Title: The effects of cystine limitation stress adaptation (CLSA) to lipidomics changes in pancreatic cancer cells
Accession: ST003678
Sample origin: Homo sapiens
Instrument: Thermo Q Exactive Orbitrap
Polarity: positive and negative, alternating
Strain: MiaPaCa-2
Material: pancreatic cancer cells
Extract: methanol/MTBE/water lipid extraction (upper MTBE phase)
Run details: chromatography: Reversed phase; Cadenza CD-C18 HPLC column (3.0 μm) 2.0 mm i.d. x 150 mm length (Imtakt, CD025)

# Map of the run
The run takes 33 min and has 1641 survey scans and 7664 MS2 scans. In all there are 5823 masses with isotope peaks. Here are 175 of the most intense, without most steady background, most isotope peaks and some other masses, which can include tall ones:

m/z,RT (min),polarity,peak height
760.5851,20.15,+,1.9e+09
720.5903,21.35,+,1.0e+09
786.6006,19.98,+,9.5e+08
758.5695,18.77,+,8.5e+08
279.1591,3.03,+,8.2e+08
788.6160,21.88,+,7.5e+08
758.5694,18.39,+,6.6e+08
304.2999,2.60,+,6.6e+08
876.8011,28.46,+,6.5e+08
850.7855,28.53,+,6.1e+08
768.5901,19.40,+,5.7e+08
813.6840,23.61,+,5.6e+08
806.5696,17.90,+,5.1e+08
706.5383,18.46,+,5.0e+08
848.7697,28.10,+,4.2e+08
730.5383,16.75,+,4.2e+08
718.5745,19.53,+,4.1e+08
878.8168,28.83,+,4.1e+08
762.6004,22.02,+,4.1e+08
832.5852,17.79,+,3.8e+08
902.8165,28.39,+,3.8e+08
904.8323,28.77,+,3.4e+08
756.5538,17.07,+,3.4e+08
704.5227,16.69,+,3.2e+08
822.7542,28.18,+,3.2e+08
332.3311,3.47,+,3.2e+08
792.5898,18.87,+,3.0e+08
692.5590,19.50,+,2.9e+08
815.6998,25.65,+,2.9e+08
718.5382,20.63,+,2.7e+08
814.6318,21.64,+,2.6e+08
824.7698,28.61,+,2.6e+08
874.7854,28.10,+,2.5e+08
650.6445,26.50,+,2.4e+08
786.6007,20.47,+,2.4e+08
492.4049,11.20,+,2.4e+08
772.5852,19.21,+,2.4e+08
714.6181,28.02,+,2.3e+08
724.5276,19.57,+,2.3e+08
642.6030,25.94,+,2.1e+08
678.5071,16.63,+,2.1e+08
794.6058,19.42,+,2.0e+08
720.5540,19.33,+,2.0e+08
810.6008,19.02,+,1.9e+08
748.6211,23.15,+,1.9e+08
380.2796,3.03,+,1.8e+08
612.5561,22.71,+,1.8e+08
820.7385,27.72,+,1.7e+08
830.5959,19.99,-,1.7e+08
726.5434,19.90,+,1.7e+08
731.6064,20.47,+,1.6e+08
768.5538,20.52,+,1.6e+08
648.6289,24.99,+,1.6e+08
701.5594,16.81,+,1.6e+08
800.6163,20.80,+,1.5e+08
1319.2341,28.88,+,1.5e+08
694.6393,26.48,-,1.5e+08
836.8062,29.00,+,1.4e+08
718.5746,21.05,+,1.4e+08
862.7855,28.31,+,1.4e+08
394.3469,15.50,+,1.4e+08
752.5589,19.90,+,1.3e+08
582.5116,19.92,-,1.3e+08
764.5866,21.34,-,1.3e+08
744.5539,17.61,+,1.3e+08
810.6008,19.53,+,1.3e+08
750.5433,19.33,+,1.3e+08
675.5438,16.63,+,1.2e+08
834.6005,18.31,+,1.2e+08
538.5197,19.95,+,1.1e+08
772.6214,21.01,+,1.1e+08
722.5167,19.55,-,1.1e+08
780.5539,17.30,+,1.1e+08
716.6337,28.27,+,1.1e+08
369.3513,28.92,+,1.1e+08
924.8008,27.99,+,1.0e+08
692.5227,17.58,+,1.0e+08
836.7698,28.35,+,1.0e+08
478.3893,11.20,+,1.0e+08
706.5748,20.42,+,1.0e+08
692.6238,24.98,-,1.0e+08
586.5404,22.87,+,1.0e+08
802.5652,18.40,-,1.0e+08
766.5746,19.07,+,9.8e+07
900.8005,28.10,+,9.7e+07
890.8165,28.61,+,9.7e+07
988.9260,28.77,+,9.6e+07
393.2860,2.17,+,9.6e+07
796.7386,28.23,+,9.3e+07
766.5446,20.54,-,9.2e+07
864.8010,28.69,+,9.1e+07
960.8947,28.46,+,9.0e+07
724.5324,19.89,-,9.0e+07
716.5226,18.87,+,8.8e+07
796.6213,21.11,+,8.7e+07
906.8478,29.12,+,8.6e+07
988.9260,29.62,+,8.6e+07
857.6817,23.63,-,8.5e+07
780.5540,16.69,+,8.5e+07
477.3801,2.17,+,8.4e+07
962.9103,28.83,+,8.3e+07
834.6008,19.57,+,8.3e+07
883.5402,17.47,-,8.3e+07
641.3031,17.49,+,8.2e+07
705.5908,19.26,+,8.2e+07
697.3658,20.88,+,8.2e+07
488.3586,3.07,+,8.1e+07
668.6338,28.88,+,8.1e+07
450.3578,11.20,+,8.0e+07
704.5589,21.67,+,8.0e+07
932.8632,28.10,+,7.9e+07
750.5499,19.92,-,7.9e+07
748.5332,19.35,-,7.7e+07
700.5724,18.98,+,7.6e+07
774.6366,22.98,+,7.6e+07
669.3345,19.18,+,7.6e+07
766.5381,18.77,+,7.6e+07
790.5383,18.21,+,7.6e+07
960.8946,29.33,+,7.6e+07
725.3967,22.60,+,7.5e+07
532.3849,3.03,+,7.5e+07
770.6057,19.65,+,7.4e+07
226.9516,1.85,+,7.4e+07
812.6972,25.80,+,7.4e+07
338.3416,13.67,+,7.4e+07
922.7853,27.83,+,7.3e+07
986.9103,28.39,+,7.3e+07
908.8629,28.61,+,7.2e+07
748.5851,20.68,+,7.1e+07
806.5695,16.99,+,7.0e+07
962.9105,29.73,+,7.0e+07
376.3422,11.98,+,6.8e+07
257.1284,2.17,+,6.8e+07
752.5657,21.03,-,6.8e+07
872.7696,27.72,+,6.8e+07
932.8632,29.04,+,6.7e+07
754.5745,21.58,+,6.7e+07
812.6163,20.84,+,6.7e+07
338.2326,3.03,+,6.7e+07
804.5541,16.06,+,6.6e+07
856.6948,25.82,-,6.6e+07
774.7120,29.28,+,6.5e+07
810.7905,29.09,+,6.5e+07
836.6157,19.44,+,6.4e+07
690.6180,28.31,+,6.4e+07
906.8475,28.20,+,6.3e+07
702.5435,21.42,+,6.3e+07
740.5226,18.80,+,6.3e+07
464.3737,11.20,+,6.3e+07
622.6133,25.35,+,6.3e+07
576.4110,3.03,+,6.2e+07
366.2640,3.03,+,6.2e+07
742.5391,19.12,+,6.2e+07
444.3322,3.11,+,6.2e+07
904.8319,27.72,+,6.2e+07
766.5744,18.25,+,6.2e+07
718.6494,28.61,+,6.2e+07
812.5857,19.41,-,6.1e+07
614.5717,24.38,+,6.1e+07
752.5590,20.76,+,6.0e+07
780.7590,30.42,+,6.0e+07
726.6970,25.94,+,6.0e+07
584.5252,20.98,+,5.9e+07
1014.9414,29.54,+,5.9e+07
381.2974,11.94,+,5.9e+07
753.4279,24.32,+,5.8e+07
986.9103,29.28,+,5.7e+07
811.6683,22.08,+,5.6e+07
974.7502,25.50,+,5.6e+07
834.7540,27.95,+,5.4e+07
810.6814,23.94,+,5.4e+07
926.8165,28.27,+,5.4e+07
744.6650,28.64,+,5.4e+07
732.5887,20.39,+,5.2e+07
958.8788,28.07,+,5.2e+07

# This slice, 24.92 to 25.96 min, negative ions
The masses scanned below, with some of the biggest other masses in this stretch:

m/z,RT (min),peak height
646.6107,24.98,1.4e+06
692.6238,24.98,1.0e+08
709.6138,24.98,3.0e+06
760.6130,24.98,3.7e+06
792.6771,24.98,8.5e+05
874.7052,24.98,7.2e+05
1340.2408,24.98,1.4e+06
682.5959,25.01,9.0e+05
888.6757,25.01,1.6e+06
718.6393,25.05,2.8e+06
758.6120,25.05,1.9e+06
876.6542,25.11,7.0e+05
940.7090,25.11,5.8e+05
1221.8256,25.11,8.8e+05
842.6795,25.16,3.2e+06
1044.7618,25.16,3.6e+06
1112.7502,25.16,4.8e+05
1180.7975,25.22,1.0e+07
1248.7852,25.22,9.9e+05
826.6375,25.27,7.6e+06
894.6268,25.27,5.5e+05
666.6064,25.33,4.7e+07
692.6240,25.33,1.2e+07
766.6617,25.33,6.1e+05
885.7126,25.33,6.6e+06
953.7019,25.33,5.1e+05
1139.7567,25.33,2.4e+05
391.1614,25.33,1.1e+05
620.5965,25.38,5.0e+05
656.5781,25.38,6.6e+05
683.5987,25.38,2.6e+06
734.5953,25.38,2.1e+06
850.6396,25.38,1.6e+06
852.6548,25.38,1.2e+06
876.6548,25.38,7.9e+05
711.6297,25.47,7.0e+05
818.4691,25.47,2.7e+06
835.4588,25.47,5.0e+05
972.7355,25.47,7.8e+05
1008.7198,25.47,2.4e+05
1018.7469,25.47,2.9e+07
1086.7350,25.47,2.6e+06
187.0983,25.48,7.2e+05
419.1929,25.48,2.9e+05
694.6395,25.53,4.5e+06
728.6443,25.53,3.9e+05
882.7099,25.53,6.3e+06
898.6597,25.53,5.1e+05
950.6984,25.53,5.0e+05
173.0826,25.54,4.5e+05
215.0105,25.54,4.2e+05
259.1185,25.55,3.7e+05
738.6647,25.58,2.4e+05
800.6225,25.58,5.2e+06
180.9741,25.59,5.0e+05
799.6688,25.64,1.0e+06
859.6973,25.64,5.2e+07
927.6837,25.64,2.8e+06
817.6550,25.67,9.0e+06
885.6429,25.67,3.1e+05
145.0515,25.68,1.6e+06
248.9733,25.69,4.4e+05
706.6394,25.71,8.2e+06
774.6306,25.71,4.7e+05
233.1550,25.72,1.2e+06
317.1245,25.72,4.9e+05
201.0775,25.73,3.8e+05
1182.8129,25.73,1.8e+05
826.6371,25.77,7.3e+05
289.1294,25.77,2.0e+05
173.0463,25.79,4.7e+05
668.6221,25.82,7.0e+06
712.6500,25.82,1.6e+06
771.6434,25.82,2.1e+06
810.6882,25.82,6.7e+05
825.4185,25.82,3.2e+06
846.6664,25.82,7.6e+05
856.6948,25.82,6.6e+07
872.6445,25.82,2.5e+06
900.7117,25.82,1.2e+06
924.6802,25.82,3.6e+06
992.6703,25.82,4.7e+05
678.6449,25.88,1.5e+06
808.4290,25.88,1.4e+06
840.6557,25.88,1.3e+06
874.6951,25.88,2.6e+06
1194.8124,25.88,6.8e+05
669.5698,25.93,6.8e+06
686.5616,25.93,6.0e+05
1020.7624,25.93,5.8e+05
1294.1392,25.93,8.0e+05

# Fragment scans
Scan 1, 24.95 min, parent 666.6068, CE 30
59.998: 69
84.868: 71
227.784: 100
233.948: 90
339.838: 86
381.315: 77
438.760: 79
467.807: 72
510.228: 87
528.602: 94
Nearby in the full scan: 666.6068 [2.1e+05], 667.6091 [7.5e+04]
Likely inorganic or metal-containing ion. (p = 0.65)

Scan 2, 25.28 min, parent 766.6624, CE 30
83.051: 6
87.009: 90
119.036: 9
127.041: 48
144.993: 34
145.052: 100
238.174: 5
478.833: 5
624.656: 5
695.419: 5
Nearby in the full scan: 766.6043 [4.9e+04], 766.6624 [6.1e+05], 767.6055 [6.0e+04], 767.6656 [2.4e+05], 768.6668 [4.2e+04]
By mass alone: 87.009 C3H3O3-, 83.051 C5H7O-.

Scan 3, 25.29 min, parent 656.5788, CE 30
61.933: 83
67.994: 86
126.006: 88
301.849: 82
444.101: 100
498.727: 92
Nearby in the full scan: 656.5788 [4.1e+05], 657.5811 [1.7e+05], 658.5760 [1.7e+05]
Tentative composition C40H79ClNO3-. Another ion of the same compound would help confirm this. Much of the strong signal is not assigned to this ion.

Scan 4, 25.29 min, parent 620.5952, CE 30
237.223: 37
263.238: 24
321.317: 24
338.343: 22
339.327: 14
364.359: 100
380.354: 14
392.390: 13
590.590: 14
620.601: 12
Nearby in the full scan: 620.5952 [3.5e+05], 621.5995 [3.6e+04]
Tentatively the lipid Cer 40:1;O2 (C40H79NO3, [M-H]-). (p = 0.62).
Peaks: m/z 237.223 C16H29O- | m/z 263.238 C18H31O- | m/z 321.317 C22H41O- | m/z 338.343 C22H44NO- | m/z 339.327 C22H43O2- | m/z 364.359 C24H46NO- | m/z 380.354 C24H46NO2- | m/z 392.390 C26H50NO- | m/z 590.590 C39H76NO2- loss of CH2O | m/z 620.601 precursor

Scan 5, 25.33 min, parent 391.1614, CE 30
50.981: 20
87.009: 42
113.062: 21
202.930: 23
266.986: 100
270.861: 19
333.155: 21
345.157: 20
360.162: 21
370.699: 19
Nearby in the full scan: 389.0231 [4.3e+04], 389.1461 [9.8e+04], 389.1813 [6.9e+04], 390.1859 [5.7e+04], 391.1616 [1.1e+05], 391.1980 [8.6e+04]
Tentative composition C17H27O10-. Much of the strong signal is not assigned to this ion.

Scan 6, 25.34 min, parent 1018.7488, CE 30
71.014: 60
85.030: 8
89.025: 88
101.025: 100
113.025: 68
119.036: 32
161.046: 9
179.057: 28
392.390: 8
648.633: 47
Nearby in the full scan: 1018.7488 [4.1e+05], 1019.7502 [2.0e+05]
By mass alone: 89.025 C3H5O3-, 85.030 C4H5O2-, 71.014 C3H3O2-.

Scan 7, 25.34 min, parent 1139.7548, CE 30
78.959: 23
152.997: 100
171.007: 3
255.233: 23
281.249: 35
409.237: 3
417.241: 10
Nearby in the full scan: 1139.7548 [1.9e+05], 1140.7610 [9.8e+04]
Tentative composition C59H113O16P2-. (p = 0.52).
Ranked candidates for C59H114O16P2 [M-H]-: CCCCCCCCC=CCCCCCCCC(=O)OC(COC(=O)CCCCCCCCCCCCCCC)COP(=O)(O)OCC(O)COP(=O)(O)OCC(O)COC(=O)CCCCCCCCCCCCCCC, p=15% | CCCCCCCCC=CCCCCCCCC(=O)OCC(COP(=O)(O)OCC(O)COP(=O)(O)OCC(O)COC(=O)CCCCCCCCCCCCCCC)OC(=O)CCCCCCCCCCCCCCC, p=5% | not listed, p=80%
Peaks: m/z 78.959 O3P- | m/z 152.997 C3H6O5P- | m/z 255.233 C16H31O2- | m/z 281.249 C18H33O2- | m/z 417.241 C21H38O6P-

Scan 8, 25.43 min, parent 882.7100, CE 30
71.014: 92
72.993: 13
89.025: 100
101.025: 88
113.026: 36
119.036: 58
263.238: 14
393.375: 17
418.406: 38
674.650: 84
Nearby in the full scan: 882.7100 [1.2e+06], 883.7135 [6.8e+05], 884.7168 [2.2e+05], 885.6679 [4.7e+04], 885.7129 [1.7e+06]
By mass alone: 89.025 C3H5O3-, 72.993 C2HO3-, 71.014 C3H3O2-.

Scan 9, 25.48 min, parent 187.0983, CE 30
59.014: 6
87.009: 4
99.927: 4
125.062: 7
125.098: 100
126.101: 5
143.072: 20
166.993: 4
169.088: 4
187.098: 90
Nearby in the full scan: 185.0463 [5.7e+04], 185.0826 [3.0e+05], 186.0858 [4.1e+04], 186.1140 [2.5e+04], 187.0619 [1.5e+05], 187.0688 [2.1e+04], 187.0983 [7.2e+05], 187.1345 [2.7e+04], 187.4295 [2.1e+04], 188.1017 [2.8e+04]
Tentative composition C9H15O4-. The call may need more than this one scan. (p = 0.69).
Peaks: m/z 59.014 C2H3O2- | m/z 125.062 C7H9O2- loss of C2H6O2 | m/z 125.098 C8H13O- loss of CH2O3 | m/z 143.072 C7H11O3- loss of C2H4O | m/z 169.088 C9H13O3- loss of H2O | m/z 187.098 precursor

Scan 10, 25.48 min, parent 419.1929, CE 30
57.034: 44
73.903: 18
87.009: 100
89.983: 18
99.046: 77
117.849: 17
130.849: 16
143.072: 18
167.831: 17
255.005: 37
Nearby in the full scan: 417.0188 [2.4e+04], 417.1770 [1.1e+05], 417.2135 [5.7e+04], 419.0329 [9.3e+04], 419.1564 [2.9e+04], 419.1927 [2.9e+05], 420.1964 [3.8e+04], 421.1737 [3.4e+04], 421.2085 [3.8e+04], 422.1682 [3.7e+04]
Tentative composition C19H31O10-. This scan alone may not settle the call. (p = 0.73).
Peaks: m/z 57.034 C3H5O- | m/z 87.009 C3H3O3- | m/z 99.046 C5H7O2- | m/z 143.072 C7H11O3-

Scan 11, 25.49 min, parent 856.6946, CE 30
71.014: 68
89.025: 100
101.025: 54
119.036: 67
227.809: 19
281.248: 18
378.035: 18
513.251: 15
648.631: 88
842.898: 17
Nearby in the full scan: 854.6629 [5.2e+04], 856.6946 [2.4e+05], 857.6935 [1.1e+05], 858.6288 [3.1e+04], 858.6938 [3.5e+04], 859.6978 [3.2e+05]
By mass alone: 89.025 C3H5O3-, 71.014 C3H3O2-.

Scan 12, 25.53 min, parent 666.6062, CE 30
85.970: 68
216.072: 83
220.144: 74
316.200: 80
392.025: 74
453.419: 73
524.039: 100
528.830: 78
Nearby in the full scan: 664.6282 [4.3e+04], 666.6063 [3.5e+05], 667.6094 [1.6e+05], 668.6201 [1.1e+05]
This mass peaks at the same time as that of scan 3, and together they fit one molecule, C40H79NO3, as [M+Cl]- there and [M+HCOO]- here. The ion is then C41H80NO5-.

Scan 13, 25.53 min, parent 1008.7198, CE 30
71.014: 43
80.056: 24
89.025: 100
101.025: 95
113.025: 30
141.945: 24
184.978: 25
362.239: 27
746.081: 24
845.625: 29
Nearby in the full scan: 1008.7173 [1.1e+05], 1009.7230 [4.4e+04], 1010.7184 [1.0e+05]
By mass alone: 89.025 C3H5O3-, 71.014 C3H3O2-.

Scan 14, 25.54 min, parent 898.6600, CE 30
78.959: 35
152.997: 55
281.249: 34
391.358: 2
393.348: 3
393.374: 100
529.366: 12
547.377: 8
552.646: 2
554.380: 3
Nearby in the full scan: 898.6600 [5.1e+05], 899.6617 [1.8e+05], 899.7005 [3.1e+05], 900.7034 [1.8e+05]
Tentative composition C50H93NO10P-. (p = 0.74).
Peaks: m/z 78.959 O3P- | m/z 152.997 C3H6O5P- | m/z 281.249 C18H33O2- | m/z 393.374 C26H49O2- | m/z 529.366 C29H54O6P- | m/z 547.377 C29H56O7P-

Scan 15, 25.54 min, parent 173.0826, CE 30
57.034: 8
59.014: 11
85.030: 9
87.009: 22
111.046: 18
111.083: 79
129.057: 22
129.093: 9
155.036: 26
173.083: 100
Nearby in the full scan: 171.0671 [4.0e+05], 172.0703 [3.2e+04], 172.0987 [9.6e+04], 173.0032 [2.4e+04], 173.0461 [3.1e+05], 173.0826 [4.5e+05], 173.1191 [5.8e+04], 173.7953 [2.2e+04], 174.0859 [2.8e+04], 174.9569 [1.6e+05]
Ion C8H13O4-, likely [M-H]- of C8H14O4; structure open. (p = 0.90).
Peaks: m/z 57.034 C3H5O- | m/z 59.014 C2H3O2- | m/z 85.030 C4H5O2- loss of C4H8O2 | m/z 87.009 C3H3O3- loss of C5H10O | m/z 111.046 C6H7O2- loss of C2H6O2 | m/z 111.083 C7H11O- loss of CH2O3 | m/z 129.057 C6H9O3- loss of C2H4O | m/z 173.083 precursor

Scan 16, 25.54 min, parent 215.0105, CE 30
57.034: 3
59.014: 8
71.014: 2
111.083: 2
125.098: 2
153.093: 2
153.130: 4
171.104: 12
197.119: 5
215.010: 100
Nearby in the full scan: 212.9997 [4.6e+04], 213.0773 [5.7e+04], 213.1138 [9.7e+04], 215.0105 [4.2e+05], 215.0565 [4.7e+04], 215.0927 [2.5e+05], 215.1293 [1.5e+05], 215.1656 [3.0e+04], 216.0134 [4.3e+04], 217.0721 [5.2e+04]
By mass alone: 71.014 C3H3O2-, 59.014 C2H3O2-, 57.034 C3H5O-. The spectrum may be mixed.

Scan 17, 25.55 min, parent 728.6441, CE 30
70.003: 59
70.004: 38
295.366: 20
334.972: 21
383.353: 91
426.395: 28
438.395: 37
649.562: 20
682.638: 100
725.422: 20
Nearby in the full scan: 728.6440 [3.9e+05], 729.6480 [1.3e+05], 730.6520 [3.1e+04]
Tentative composition C43H86NO7-. This scan alone may not settle the call. Much of the strong signal is not assigned to this ion.

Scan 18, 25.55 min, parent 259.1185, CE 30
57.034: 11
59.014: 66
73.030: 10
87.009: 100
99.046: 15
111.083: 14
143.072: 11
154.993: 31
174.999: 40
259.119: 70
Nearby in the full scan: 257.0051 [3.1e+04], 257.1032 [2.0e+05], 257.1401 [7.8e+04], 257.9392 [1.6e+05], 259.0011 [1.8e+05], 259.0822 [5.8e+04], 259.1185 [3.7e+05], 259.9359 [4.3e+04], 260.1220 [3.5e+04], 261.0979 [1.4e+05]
Tentative composition C12H19O6-. (p = 0.82).
Peaks: m/z 57.034 C3H5O- | m/z 59.014 C2H3O2- | m/z 73.030 C3H5O2- | m/z 87.009 C3H3O3- | m/z 99.046 C5H7O2- | m/z 111.083 C7H11O- | m/z 143.072 C7H11O3- | m/z 259.119 precursor

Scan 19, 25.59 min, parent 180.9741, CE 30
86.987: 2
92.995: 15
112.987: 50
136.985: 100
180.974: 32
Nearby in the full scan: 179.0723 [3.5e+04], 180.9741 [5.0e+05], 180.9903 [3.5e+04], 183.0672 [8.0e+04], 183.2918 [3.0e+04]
Likely inorganic or metal-containing ion. (p = 0.80)

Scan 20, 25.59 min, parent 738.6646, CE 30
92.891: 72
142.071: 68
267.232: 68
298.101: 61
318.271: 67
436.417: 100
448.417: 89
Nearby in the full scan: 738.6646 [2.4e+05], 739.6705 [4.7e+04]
Tentative composition C45H88NO6-. This scan alone may not settle the call.

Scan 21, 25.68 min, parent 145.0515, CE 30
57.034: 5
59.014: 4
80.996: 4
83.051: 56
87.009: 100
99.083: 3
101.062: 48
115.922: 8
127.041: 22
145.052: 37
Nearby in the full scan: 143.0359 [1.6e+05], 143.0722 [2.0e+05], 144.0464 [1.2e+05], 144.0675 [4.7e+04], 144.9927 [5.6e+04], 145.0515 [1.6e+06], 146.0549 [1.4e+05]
Tentative composition C6H9O4-. (p = 0.90).
Peaks: m/z 57.034 C3H5O- loss of C3H4O3 | m/z 83.051 C5H7O- loss of CH2O3 | m/z 87.009 C3H3O3- loss of C3H6O | m/z 101.062 C5H9O2- loss of CO2 | m/z 127.041 C6H7O3- loss of H2O | m/z 145.052 precursor

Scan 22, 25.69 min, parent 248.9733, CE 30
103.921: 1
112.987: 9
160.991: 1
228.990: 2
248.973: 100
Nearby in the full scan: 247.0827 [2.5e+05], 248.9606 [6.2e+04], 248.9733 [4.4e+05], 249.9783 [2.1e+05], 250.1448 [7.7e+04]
Likely inorganic or metal-containing ion. (p = 0.65)

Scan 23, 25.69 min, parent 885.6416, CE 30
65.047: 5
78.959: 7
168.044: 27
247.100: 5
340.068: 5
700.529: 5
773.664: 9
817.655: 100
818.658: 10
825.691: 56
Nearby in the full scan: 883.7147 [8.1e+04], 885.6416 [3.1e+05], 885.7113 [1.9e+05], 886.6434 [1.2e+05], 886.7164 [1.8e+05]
Tentative composition C47H96Cl2N2O6P-. Another ion of the same compound would help confirm this.

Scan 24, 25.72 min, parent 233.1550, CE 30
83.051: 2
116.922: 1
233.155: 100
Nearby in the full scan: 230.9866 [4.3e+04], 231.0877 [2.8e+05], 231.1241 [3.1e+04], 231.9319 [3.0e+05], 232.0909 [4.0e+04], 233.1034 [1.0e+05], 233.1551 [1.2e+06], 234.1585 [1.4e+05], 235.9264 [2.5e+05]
The ion is C15H21O2-. This scan alone may not settle the call. (p = 0.91).
Peaks: m/z 83.051 C5H7O- | m/z 233.155 precursor

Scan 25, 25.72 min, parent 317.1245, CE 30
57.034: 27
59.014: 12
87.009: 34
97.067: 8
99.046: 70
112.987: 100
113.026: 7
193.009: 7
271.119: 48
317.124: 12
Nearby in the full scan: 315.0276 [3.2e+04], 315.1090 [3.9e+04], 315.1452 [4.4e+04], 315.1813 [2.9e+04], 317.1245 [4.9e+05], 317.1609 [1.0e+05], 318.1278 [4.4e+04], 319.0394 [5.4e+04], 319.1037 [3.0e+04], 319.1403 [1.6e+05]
The ion is C14H21O8-. This scan alone may not settle the call. (p = 0.92).
Peaks: m/z 57.034 C3H5O- | m/z 59.014 C2H3O2- | m/z 87.009 C3H3O3- | m/z 97.067 C6H9O- | m/z 99.046 C5H7O2- | m/z 271.119 C13H19O6- loss of CH2O2 | m/z 317.124 precursor

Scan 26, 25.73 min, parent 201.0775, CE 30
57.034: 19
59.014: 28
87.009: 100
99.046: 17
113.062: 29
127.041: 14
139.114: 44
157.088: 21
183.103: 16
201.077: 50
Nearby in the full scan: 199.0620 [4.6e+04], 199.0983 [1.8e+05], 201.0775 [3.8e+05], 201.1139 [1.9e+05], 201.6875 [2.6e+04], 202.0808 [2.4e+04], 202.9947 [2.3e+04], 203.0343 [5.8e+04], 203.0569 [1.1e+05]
Tentative composition C9H13O5-. (p = 0.85).
Peaks: m/z 57.034 C3H5O- | m/z 59.014 C2H3O2- | m/z 87.009 C3H3O3- | m/z 99.046 C5H7O2- | m/z 127.041 C6H7O3- loss of C3H6O2 | m/z 157.088 C8H13O3- loss of CO2 | m/z 201.077 precursor

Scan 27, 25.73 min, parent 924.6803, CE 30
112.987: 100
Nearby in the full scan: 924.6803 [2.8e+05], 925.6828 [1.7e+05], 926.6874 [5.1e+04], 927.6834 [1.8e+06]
Tentative composition C50H93F3NO10-. Another ion of the same compound would help confirm this. (p = 0.66).
Peaks: m/z 112.987 C2F3O2-

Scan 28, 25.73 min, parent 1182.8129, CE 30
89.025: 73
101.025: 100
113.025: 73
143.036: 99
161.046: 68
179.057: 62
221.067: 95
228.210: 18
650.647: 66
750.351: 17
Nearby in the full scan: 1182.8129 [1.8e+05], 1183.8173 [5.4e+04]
Ion C61H116NO20-, likely [M+HCOO]- of C60H115NO18; structure open. (p = 0.86). Class: Sphingolipids.
Ranked candidates for C60H115NO18 [M+HCOO]-: Gb3Cer d18:0/24:0, CCCCCCCCCCCCCCCCCCCCCCCC(=O)NC(COC1OC(CO)C(OC2OC(CO)C(OC3OC(CO)C(O)C(O)C3O)C(O)C2O)C(O)C1O)C(O)CCCCCCCCCCCCCCC, p=15% | iGb3Cer d18:0/24:0, CCCCCCCCCCCCCCCCCCCCCCCC(=O)NC(COC1OC(CO)C(OC2OC(CO)C(O)C(OC3OC(CO)C(O)C(O)C3O)C2O)C(O)C1O)C(O)CCCCCCCCCCCCCCC, p=7% | CCCCCCCCCCCCCCCCCCCCCCCCC(=O)NC(COC1OC(CO)C(OC2OC(CO)C(OC3OC(CO)C(O)C(O)C3O)C(O)C2O)C(O)C1O)C(O)CCCCCCCCCCCCCC, p=3% | CCCCCCCCCCCCCCCCCCCCCC(=O)NC(COC1OC(CO)C(OC2OC(CO)C(OC3OC(CO)C(O)C(O)C3O)C(O)C2O)C(O)C1O)C(O)CCCCCCCCCCCCCCCCC, p=3% | CCCCCCCCCCCCCCCCCCCCCCCC(=O)NC(COC1OC(COC2OC(COC3OC(CO)C(O)C(O)C3O)C(O)C(O)C2O)C(O)C(O)C1O)C(O)CCCCCCCCCCCCCCC (in silico), p=3% | not listed, p=69%
Peaks: m/z 89.025 C3H5O3- | m/z 101.025 C4H5O3- | m/z 113.025 C5H5O3- | m/z 143.036 C6H7O4- | m/z 161.046 C6H9O5- | m/z 179.057 C6H11O6- | m/z 221.067 C8H13O7-

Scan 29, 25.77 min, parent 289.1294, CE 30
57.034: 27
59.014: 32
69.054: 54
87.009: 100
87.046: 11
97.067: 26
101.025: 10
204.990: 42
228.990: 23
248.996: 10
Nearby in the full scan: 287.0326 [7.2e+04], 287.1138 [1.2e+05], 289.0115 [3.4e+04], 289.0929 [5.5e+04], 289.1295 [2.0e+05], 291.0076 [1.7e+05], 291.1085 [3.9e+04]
Tentative composition C13H21O7-. The call may need more than this one scan. (p = 0.81).
Peaks: m/z 57.034 C3H5O- | m/z 59.014 C2H3O2- | m/z 87.009 C3H3O3- | m/z 87.046 C4H7O2- | m/z 97.067 C6H9O- | m/z 101.025 C4H5O3-

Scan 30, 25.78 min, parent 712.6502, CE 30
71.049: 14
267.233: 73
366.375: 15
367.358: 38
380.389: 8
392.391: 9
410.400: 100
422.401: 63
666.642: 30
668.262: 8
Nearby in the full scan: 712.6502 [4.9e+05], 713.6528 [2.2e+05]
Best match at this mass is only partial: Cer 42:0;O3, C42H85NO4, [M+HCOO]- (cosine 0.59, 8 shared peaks).

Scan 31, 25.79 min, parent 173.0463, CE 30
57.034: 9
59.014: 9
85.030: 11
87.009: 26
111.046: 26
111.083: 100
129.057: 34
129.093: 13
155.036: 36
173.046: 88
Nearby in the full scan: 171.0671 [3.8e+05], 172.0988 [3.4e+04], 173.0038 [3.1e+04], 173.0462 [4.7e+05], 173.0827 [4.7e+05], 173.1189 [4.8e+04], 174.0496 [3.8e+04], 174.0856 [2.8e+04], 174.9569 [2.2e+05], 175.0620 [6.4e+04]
The ion is C7H9O5-. (p = 0.91) The spectrum may be mixed.
Peaks: m/z 57.034 C3H5O- | m/z 59.014 C2H3O2- | m/z 85.030 C4H5O2- loss of C3H4O3 | m/z 87.009 C3H3O3- loss of C4H6O2 | m/z 111.046 C6H7O2- loss of CH2O3 | m/z 129.057 C6H9O3- loss of CO2 | m/z 155.036 C7H7O4- loss of H2O | m/z 173.046 precursor

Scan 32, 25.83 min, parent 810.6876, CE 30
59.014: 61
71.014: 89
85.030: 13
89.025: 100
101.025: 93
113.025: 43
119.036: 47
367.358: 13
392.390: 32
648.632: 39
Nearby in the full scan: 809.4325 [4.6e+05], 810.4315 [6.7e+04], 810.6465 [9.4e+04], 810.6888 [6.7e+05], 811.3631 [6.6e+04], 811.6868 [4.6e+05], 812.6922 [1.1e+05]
Ion C48H92NO8-, likely [M-H]- of C48H93NO8; structure open. (p = 0.86).
Peaks: m/z 59.014 C2H3O2- | m/z 71.014 C3H3O2- | m/z 85.030 C4H5O2- | m/z 89.025 C3H5O3- | m/z 101.025 C4H5O3- | m/z 113.025 C5H5O3- | m/z 119.036 C4H7O4- | m/z 367.358 C24H47O2- | m/z 392.390 C26H50NO- | m/z 648.632 C42H82NO3-

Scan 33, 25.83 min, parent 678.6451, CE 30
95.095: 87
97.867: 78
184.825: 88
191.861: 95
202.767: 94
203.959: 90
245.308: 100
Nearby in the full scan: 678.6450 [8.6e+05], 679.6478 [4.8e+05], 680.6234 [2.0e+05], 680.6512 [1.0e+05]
Likely inorganic or metal-containing ion. (p = 0.65)

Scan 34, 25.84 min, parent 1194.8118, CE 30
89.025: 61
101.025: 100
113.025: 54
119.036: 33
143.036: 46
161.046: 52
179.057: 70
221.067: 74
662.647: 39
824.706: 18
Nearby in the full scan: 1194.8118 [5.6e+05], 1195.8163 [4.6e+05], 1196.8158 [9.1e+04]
Ion C62H116NO20-, likely [M+HCOO]- of C61H115NO18; structure open. (p = 0.84). Class: Sphingolipids.
Ranked candidates for C61H115NO18 [M+HCOO]-: CCCCCCCCCCC=CC(O)C(COC1OC(CO)C(OC2OC(CO)C(OC3OC(CO)C(O)C(O)C3O)C(O)C2O)C(O)C1O)NC(=O)CCCCCCCCCCCCCCCCCCCCCCCCCCC, p=4% | CCCCCCCCCCCCCC=CC(O)C(COC1OC(CO)C(OC2OC(CO)C(OC3OC(CO)C(O)C(O)C3O)C(O)C2O)C(O)C1O)NC(=O)CCCCCCCCCCCCCCCCCCCCCCCC, p=4% | CCCCCCCCCCCCCCCCCCCC=CC(O)C(COC1OC(CO)C(OC2OC(CO)C(OC3OC(CO)C(O)C(O)C3O)C(O)C2O)C(O)C1O)NC(=O)CCCCCCCCCCCCCCCCCC, p=4% | CCCCCCCCCCCCCCCCCCCCCC=CC(O)C(COC1OC(CO)C(OC2OC(CO)C(OC3OC(CO)C(O)C(O)C3O)C(O)C2O)C(O)C1O)NC(=O)CCCCCCCCCCCCCCCC, p=3% | CCCCCCCCCCCCCCC=CC(O)C(COC1OC(CO)C(OC2OC(CO)C(OC3OC(CO)C(O)C(O)C3O)C(O)C2O)C(O)C1O)NC(=O)CCCCCCCCCCCCCCCCCCCCCCC, p=3% | not listed, p=82%
Peaks: m/z 89.025 C3H5O3- | m/z 101.025 C4H5O3- | m/z 113.025 C5H5O3- | m/z 119.036 C4H7O4- | m/z 143.036 C6H7O4- | m/z 161.046 C6H9O5- | m/z 179.057 C6H11O6- | m/z 221.067 C8H13O7-

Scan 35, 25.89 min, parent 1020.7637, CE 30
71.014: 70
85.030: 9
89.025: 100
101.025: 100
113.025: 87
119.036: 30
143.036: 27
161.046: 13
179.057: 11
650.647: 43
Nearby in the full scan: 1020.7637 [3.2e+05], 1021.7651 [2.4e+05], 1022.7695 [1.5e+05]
By mass alone: 89.025 C3H5O3-, 85.030 C4H5O2-, 71.014 C3H3O2-.

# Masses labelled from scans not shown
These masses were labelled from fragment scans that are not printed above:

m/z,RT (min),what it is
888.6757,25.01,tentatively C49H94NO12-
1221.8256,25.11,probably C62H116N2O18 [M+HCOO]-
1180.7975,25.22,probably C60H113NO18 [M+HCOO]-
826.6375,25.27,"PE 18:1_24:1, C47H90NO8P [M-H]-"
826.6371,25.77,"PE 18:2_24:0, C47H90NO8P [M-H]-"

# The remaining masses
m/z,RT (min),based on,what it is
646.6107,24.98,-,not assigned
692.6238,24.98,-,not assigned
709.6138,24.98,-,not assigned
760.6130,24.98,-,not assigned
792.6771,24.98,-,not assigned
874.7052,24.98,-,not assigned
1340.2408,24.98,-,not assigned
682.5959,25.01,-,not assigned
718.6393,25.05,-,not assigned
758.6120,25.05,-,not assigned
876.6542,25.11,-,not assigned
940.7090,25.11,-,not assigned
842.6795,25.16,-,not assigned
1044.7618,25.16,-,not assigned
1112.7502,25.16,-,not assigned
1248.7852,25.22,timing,probably [M+HCOO+HCOONa]- of the molecule that gives 1180.7975 (C60H113NO18)
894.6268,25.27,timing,probably [M-H+HCOONa]- of the molecule that gives 826.6375 (PE 18:1_24:1)
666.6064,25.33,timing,probably [M+HCOO]- of the molecule that gives 656.5781 (tentatively C40H79NO3)
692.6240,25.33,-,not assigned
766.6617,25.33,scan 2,not assigned
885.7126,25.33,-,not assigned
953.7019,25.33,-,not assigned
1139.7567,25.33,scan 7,tentatively C59H113O16P2-
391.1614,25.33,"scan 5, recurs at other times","tentatively C17H27O10- (the spectrum may be mixed) (perhaps background, or a peak's tail)"
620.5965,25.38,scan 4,"tentatively Cer 40:1;O2, C40H79NO3 [M-H]-"
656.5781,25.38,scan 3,"tentatively C40H79ClNO3- (the spectrum may be mixed), which with 666.6064, 683.5987 and 734.5953 fits [M+Cl]- of C40H79NO3"
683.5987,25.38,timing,probably [M+NO3]- of the molecule that gives 656.5781 (tentatively C40H79NO3)
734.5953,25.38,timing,probably [M+CF3COO]- of the molecule that gives 656.5781 (tentatively C40H79NO3)
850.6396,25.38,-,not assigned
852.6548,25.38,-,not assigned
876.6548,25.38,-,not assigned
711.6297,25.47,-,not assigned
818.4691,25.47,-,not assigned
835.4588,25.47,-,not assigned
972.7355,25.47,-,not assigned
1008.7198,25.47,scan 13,not assigned
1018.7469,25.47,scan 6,not assigned
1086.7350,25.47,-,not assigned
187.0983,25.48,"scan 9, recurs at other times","tentatively C9H15O4- (perhaps background, or a peak's tail)"
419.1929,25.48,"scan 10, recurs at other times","tentatively C19H31O10- (perhaps background, or a peak's tail)"
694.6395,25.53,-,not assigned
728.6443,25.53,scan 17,tentatively C43H86NO7- (the spectrum may be mixed)
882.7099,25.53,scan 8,not assigned
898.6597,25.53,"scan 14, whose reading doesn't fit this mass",not assigned
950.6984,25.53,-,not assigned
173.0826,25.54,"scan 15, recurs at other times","probably C8H14O4 [M-H]- (perhaps background, or a peak's tail)"
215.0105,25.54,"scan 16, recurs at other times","not assigned (perhaps background, or a peak's tail)"
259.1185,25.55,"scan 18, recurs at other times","tentatively C12H19O6- (perhaps background, or a peak's tail)"
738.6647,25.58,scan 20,tentatively C45H88NO6-
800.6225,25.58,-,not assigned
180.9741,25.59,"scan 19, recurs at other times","probably an inorganic or metal-containing ion (perhaps background, or a peak's tail)"
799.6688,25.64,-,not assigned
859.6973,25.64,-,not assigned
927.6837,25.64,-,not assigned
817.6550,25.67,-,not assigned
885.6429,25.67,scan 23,tentatively C47H96Cl2N2O6P-
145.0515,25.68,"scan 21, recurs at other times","tentatively C6H9O4- (perhaps background, or a peak's tail)"
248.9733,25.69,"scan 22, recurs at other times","probably an inorganic or metal-containing ion (perhaps background, or a peak's tail)"
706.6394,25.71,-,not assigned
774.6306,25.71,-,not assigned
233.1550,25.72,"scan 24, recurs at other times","probably C15H21O2- (perhaps background, or a peak's tail)"
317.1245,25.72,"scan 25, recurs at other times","probably C14H21O8- (perhaps background, or a peak's tail)"
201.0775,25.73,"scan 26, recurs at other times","tentatively C9H13O5- (perhaps background, or a peak's tail)"
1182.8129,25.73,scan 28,probably C60H115NO18 [M+HCOO]-
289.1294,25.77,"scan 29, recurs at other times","tentatively C13H21O7- (perhaps background, or a peak's tail)"
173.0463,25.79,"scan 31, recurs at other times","C7H9O5- (the spectrum may be mixed) (perhaps background, or a peak's tail)"
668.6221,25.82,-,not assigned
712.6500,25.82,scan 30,not assigned
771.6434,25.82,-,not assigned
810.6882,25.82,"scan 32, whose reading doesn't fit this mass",not assigned
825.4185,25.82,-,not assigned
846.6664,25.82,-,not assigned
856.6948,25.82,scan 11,not assigned
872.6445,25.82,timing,probably [M+HCOO]- of the molecule that gives 826.6371 (PE 18:2_24:0)
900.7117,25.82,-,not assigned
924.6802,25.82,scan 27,tentatively C50H93F3NO10-
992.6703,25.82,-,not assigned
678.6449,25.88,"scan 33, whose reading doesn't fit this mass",not assigned
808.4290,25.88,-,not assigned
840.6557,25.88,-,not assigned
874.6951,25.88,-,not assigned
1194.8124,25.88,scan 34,probably C61H115NO18 [M+HCOO]-
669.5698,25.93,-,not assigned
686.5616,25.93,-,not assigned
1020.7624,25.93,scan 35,not assigned
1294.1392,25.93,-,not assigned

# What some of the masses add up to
- At 25.22 min, 2 masses probably come from one molecule, C60H113NO18: 1180.7975 [M+HCOO]- and 1248.7852 [M+HCOO+HCOONa]-.
- At 25.27 min, 2 masses probably come from one molecule, PE 18:1_24:1 (C47H90NO8P): 826.6375 [M-H]- and 894.6268 [M-H+HCOONa]-.
- At 25.38 min, 4 masses probably come from one molecule, C40H79NO3: 656.5781 [M+Cl]-, 666.6064 [M+HCOO]-, 683.5987 [M+NO3]- and 734.5953 [M+CF3COO]-.
- At 25.77 min, 2 masses probably come from one molecule, PE 18:2_24:0 (C47H90NO8P): 826.6371 [M-H]- and 872.6445 [M+HCOO]-.